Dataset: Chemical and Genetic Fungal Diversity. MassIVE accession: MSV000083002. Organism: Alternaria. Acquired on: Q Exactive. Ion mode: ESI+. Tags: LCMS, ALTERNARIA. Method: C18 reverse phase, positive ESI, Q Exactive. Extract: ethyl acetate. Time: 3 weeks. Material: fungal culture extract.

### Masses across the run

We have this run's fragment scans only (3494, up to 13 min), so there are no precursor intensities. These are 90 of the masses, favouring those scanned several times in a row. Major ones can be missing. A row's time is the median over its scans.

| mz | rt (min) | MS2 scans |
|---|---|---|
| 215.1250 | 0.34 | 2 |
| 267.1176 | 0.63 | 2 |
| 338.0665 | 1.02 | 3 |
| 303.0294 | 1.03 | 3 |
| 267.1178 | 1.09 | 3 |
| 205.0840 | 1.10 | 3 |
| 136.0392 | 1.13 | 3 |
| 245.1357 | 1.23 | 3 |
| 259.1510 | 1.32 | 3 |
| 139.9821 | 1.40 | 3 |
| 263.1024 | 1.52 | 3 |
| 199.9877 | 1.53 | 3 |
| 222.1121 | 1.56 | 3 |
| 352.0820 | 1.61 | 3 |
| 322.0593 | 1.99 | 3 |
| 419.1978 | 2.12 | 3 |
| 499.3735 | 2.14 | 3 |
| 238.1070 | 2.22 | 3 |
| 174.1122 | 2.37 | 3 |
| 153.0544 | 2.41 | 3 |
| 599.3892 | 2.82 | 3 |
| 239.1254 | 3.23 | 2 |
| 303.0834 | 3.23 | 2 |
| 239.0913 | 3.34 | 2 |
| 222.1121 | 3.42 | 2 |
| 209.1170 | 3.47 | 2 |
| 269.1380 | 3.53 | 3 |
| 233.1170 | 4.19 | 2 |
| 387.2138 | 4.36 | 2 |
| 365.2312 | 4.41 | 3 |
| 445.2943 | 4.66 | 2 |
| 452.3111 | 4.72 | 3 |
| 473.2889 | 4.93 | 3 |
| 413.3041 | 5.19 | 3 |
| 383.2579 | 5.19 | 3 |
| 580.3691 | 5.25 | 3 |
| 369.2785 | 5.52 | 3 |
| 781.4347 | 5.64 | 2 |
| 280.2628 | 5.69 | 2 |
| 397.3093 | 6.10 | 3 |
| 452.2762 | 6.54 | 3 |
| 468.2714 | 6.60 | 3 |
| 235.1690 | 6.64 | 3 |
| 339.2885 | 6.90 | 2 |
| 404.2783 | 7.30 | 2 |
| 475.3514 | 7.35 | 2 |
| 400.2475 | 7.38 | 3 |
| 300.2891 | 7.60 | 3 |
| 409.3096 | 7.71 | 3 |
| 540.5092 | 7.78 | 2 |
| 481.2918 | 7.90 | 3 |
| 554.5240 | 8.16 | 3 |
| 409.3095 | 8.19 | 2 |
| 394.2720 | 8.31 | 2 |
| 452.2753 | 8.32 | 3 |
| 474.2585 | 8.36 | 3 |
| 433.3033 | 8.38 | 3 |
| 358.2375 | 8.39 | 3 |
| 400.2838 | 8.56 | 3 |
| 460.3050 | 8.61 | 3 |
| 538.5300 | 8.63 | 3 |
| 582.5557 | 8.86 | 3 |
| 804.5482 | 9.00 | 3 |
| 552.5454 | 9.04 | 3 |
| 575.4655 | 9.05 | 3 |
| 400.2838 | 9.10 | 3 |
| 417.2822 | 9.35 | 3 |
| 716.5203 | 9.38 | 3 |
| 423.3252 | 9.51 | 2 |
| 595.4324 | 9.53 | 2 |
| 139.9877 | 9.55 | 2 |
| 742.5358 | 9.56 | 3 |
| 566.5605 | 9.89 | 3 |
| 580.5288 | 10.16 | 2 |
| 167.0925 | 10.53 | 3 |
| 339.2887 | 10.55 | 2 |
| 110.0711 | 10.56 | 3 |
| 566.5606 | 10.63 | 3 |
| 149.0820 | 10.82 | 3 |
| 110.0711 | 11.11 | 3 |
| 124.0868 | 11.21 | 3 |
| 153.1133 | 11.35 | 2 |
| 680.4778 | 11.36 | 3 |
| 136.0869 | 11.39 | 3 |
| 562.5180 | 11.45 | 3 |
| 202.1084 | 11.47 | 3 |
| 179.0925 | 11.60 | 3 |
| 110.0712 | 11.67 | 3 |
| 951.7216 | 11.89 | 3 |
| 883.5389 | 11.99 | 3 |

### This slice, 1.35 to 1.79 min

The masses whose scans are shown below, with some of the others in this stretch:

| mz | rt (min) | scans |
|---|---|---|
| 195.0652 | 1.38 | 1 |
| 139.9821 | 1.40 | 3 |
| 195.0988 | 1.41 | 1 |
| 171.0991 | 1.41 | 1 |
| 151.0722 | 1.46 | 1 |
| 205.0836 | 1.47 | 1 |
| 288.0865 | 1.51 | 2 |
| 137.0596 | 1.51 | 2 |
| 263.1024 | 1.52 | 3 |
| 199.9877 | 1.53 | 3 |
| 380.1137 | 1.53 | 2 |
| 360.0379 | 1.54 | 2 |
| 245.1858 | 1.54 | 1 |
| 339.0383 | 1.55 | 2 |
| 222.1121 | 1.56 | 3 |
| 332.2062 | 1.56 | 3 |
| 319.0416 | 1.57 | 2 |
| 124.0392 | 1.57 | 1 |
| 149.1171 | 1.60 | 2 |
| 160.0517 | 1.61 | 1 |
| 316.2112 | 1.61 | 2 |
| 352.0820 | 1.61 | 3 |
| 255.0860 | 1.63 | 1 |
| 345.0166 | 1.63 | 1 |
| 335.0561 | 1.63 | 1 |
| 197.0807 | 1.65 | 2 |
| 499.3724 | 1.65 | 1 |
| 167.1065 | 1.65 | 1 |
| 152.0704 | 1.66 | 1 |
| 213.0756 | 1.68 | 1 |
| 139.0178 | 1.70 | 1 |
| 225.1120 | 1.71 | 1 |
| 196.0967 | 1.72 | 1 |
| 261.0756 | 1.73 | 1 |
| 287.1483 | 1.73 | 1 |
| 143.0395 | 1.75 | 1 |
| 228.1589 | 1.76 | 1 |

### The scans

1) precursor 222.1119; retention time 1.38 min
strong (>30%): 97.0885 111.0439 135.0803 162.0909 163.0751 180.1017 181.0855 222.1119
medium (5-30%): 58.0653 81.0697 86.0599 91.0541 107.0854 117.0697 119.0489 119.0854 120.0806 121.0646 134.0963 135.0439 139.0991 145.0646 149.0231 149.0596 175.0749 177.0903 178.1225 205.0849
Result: Assigned ions: 181.0855 C10H13O3+, 180.1017 C10H14NO2+, 135.0803 C9H11O+. The ion is C12H16NO3+.

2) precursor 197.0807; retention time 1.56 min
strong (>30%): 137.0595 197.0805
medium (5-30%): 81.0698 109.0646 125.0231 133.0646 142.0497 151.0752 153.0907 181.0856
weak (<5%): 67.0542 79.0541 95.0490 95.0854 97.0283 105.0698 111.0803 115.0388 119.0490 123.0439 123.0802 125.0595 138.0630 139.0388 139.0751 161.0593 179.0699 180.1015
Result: Assigned product ions: 137.0595 C8H9O2+, 109.0646 C7H9O+, 81.0698 C6H9+. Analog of Terrein (CCCC1CC(=O)C(=O)C1=O); mass difference +42.0106, +C2H2O. Likely C10H12O4, observed as [M+H]+. The scaffold is a hypothesis.

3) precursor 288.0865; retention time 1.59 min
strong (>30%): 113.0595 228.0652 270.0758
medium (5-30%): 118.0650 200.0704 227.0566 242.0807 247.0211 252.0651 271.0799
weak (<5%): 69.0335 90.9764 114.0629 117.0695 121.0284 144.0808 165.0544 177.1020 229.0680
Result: Assigned ions: 270.0758 C15H12NO4+, 252.0651 C15H10NO3+, 228.0652 C13H10NO3+, 200.0704 C12H10NO2+, 118.0650 C8H8N+, 113.0595 C6H9O2+. Likely formula C15H13NO5 ([M+H]+, ion C15H14NO5+).

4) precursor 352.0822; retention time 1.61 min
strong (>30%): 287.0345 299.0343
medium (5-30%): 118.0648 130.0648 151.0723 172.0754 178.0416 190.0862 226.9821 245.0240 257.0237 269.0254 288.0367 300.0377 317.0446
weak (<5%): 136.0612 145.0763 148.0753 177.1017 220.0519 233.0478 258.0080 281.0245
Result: Losses from the precursor: H2O + NH3 to 317.0446. Assigned ions: 299.0343 C13H13Cl2N2O2+, 287.0345 C12H13Cl2N2O2+, 257.0237 C11H11Cl2N2O+. Tentatively CC(=O)Nc1ccc(C(O)C(CO)NC(=O)C(Cl)Cl)cc1 (C13H16Cl2N2O4, [M+NH4]+). Class: Benzene and substituted derivatives.
Structure candidates for C13H16Cl2N2O4 [M+NH4]+, most likely first:
CC(=O)Nc1ccc(C(O)C(CO)NC(=O)C(Cl)Cl)cc1, p=0.67
CC(=O)Nc1cccc(C(O)C(CO)NC(=O)C(Cl)Cl)c1 (in silico), p=0.03
something else, p=0.30

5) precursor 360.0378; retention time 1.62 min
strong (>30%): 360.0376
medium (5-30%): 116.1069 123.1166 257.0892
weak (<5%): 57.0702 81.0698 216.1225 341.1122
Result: Low-mass fragments fit 123.1166 C9H15+, 116.1069 C6H14NO+, 81.0698 C6H9+, 57.0702 C4H9+.

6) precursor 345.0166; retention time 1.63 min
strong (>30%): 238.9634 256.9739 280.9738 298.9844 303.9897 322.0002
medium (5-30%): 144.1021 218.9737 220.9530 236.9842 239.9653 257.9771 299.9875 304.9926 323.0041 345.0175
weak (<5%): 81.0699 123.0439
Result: Likely inorganic or metal-containing ion.

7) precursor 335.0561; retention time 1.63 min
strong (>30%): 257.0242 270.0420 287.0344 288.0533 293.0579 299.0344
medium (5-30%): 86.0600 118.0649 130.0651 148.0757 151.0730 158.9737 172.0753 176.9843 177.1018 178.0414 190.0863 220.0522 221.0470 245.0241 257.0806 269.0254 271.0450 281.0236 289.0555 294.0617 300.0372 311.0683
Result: Losses from the precursor: 2 H2O to 299.0344. Assigned ions: 299.0344 C13H13Cl2N2O2+, 287.0344 C12H13Cl2N2O2+, 257.0242 C11H11Cl2N2O+. Likely formula C13H16Cl2N2O4 ([M+H]+, ion C13H17Cl2N2O4+). Class: Benzene and substituted derivatives.
Structure candidates for C13H16Cl2N2O4 [M+H]+, most likely first:
CC(=O)Nc1ccc(C(O)C(CO)NC(=O)C(Cl)Cl)cc1, p=0.50
something else, p=0.50

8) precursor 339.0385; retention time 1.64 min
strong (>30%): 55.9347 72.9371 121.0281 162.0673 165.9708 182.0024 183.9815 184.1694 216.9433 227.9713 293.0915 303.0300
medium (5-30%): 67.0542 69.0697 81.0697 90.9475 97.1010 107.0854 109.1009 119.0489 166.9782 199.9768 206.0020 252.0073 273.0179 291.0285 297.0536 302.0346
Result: Likely metal adduct ion.

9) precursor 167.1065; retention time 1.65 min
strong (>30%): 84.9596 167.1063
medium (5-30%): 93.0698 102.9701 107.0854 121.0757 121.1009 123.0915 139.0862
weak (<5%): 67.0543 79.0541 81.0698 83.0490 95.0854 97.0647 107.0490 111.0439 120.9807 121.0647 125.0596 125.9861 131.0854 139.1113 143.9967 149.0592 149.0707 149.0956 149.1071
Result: Losses from the precursor: C2H4O2 to 107.0854. Peaks explained: 107.0854 C8H11+, 93.0698 C7H9+. The ion is C10H15O2+.

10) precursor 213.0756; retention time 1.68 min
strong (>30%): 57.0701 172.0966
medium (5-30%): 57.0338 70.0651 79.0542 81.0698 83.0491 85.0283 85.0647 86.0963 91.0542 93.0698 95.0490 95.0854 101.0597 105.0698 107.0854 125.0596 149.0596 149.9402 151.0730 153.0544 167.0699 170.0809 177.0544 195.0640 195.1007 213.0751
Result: Losses from the precursor: H2O to 195.0640, 2 H2O to 177.0544, C2H4O2 to 153.0544. Low-mass fragments fit 153.0544 C8H9O3+, 95.0854 C7H11+, 83.0491 C5H7O+, 81.0698 C6H9+, 57.0701 C4H9+.

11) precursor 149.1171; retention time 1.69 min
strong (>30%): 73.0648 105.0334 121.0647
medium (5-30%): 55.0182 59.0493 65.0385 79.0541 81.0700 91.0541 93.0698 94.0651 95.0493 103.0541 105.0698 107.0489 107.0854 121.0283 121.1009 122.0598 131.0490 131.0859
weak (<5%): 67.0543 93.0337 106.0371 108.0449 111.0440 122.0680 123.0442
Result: Fragment formulas: 79.0541 C6H7+, 73.0648 C4H9O+, 59.0493 C3H7O+. Likely formula C7H16O3 ([M+H]+, ion C7H17O3+).

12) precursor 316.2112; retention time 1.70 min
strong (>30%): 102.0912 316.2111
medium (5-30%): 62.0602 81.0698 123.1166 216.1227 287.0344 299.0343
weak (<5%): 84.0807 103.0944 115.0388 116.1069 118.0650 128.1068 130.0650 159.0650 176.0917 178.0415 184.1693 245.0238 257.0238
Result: Peaks explained: 216.1227 C10H18NO4+, 123.1166 C9H15+, 102.0912 C5H12NO+, 81.0698 C6H9+. Likely formula C16H29NO5 ([M+H]+, ion C16H30NO5+).
Structure candidates for C16H29NO5 [M+H]+, most likely first:
COC(=O)CCC(=O)OCCN1C(C)(C)CC(O)CC1(C)C, p=0.11
CC1(C)CC(OC(=O)CCCC(=O)O)CC(C)(C)N1CCO (in silico), p=0.03
COC(=O)CCC(=O)OC1CC(C)(C)N(CCO)C(C)(C)C1 (in silico), p=0.03
something else, p=0.83

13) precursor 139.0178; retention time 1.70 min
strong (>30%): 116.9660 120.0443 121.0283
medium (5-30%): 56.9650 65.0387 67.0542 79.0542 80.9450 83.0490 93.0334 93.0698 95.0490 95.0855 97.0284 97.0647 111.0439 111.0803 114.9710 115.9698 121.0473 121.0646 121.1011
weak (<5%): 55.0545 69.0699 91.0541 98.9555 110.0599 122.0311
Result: Low-mass fragments fit 65.0387 C5H5+.

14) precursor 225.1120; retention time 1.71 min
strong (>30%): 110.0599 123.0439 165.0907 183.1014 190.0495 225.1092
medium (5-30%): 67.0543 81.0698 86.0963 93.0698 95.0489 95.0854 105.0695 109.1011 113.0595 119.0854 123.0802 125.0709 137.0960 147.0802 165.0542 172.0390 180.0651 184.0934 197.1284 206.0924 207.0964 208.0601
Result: Losses from the precursor: C2H2O to 183.1014, C2H4O2 to 165.0907, C5H8O4 to 93.0698. Low-mass fragments fit 137.0960 C9H13O+, 123.0802 C8H11O+, 123.0439 C7H7O2+, 119.0854 C9H11+, 86.0963 C5H12N+. Commonly read as 86.0963 (leucine or isoleucine immonium), though other structures fit.

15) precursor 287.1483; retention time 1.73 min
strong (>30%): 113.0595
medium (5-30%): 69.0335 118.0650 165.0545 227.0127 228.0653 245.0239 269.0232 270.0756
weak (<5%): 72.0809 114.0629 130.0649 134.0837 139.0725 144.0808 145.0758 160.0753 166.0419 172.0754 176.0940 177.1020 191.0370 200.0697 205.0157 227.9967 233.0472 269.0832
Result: Assigned product ions: 113.0595 C6H9O2+, 69.0335 C4H5O+. Tentatively C=C(C)C(=O)OCCOCCOCCOC(=O)C(=C)C (C14H22O6, [M+H]+).
Structure candidates for C14H22O6 [M+H]+, most likely first:
C=C(C)C(=O)OCCOCCOCCOC(=O)C(=C)C, p=0.61
something else, p=0.39

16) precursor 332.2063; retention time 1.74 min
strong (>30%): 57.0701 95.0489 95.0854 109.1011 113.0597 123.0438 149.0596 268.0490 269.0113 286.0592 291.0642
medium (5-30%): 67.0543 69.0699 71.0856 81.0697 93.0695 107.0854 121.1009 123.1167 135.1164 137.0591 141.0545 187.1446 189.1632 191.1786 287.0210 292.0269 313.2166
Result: Likely formula C16H26O6 ([M+NH4]+, ion C16H30NO6+). A better scan would help confirm this.

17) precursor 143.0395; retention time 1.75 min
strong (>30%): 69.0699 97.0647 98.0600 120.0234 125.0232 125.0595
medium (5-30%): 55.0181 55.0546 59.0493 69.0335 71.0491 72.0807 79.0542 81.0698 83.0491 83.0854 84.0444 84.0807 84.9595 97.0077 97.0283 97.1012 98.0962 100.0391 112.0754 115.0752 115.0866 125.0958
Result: Low-mass fragments fit 98.0600 C5H8NO+, 97.0647 C6H9O+, 84.0444 C4H6NO+, 83.0491 C5H7O+, 69.0699 C5H9+. Commonly read as 84.0444 (glutamate or glutamine fragment), though other structures fit.

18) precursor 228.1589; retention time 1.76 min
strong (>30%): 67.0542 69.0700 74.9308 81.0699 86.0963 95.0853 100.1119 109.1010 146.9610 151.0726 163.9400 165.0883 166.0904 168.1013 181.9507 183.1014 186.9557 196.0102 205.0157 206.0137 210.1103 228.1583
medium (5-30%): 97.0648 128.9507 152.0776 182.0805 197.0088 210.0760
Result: Losses from the precursor: C2H7N to 183.1014. Fragments: 168.1013 C9H14NO2+, 109.1010 C8H13+, 95.0853 C7H11+. Best ion formula, uncertain: C12H22NO3+.

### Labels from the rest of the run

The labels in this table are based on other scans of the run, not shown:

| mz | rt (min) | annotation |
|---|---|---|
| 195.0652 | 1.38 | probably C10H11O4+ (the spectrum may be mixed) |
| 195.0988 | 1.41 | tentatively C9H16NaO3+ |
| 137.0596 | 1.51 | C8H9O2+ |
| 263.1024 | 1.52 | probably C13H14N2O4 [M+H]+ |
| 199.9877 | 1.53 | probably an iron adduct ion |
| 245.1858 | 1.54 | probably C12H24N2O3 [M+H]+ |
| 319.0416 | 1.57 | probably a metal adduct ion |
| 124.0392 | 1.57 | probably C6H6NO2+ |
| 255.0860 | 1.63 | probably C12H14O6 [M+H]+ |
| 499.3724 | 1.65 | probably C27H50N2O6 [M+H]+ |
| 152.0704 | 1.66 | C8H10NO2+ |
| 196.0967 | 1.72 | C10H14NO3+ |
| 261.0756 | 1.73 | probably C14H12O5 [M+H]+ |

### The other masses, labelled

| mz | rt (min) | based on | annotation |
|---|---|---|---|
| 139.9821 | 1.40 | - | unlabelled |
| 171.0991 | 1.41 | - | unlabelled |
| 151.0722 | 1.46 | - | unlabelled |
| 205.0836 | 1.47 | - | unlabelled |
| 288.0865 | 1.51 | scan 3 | probably C15H13NO5 [M+H]+ |
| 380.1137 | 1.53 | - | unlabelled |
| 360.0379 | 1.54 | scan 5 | unlabelled |
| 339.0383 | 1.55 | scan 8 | probably a metal adduct ion |
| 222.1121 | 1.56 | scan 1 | C12H16NO3+ |
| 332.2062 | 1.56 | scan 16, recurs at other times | probably C16H26O6 [M+NH4]+ (perhaps background, or a peak's tail) |
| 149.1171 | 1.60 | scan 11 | probably C7H16O3 [M+H]+ |
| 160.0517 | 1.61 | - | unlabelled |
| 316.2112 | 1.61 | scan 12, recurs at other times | probably C16H29NO5 [M+H]+ (perhaps background, or a peak's tail) |
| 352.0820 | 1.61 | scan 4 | tentatively CC(=O)Nc1ccc(C(O)C(CO)NC(=O)C(Cl)Cl)cc1, C13H16Cl2N2O4 [M+NH4]+ |
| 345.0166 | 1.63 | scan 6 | probably an inorganic or metal-containing ion |
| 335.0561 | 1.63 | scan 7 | probably C13H16Cl2N2O4 [M+H]+ |
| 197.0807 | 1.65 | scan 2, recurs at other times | probably C10H12O4 [M+H]+ (perhaps background, or a peak's tail) |
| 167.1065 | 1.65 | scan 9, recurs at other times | probably C10H15O2+ (perhaps background, or a peak's tail) |
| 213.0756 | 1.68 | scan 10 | unlabelled |
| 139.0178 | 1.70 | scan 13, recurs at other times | unlabelled (perhaps background, or a peak's tail) |
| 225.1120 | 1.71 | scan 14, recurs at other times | unlabelled (perhaps background, or a peak's tail) |
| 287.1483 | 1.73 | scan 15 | tentatively C=C(C)C(=O)OCCOCCOCCOC(=O)C(=C)C, C14H22O6 [M+H]+, usually a lab contaminant |
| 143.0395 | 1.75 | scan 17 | unlabelled |
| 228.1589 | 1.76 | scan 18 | tentatively C12H22NO3+ |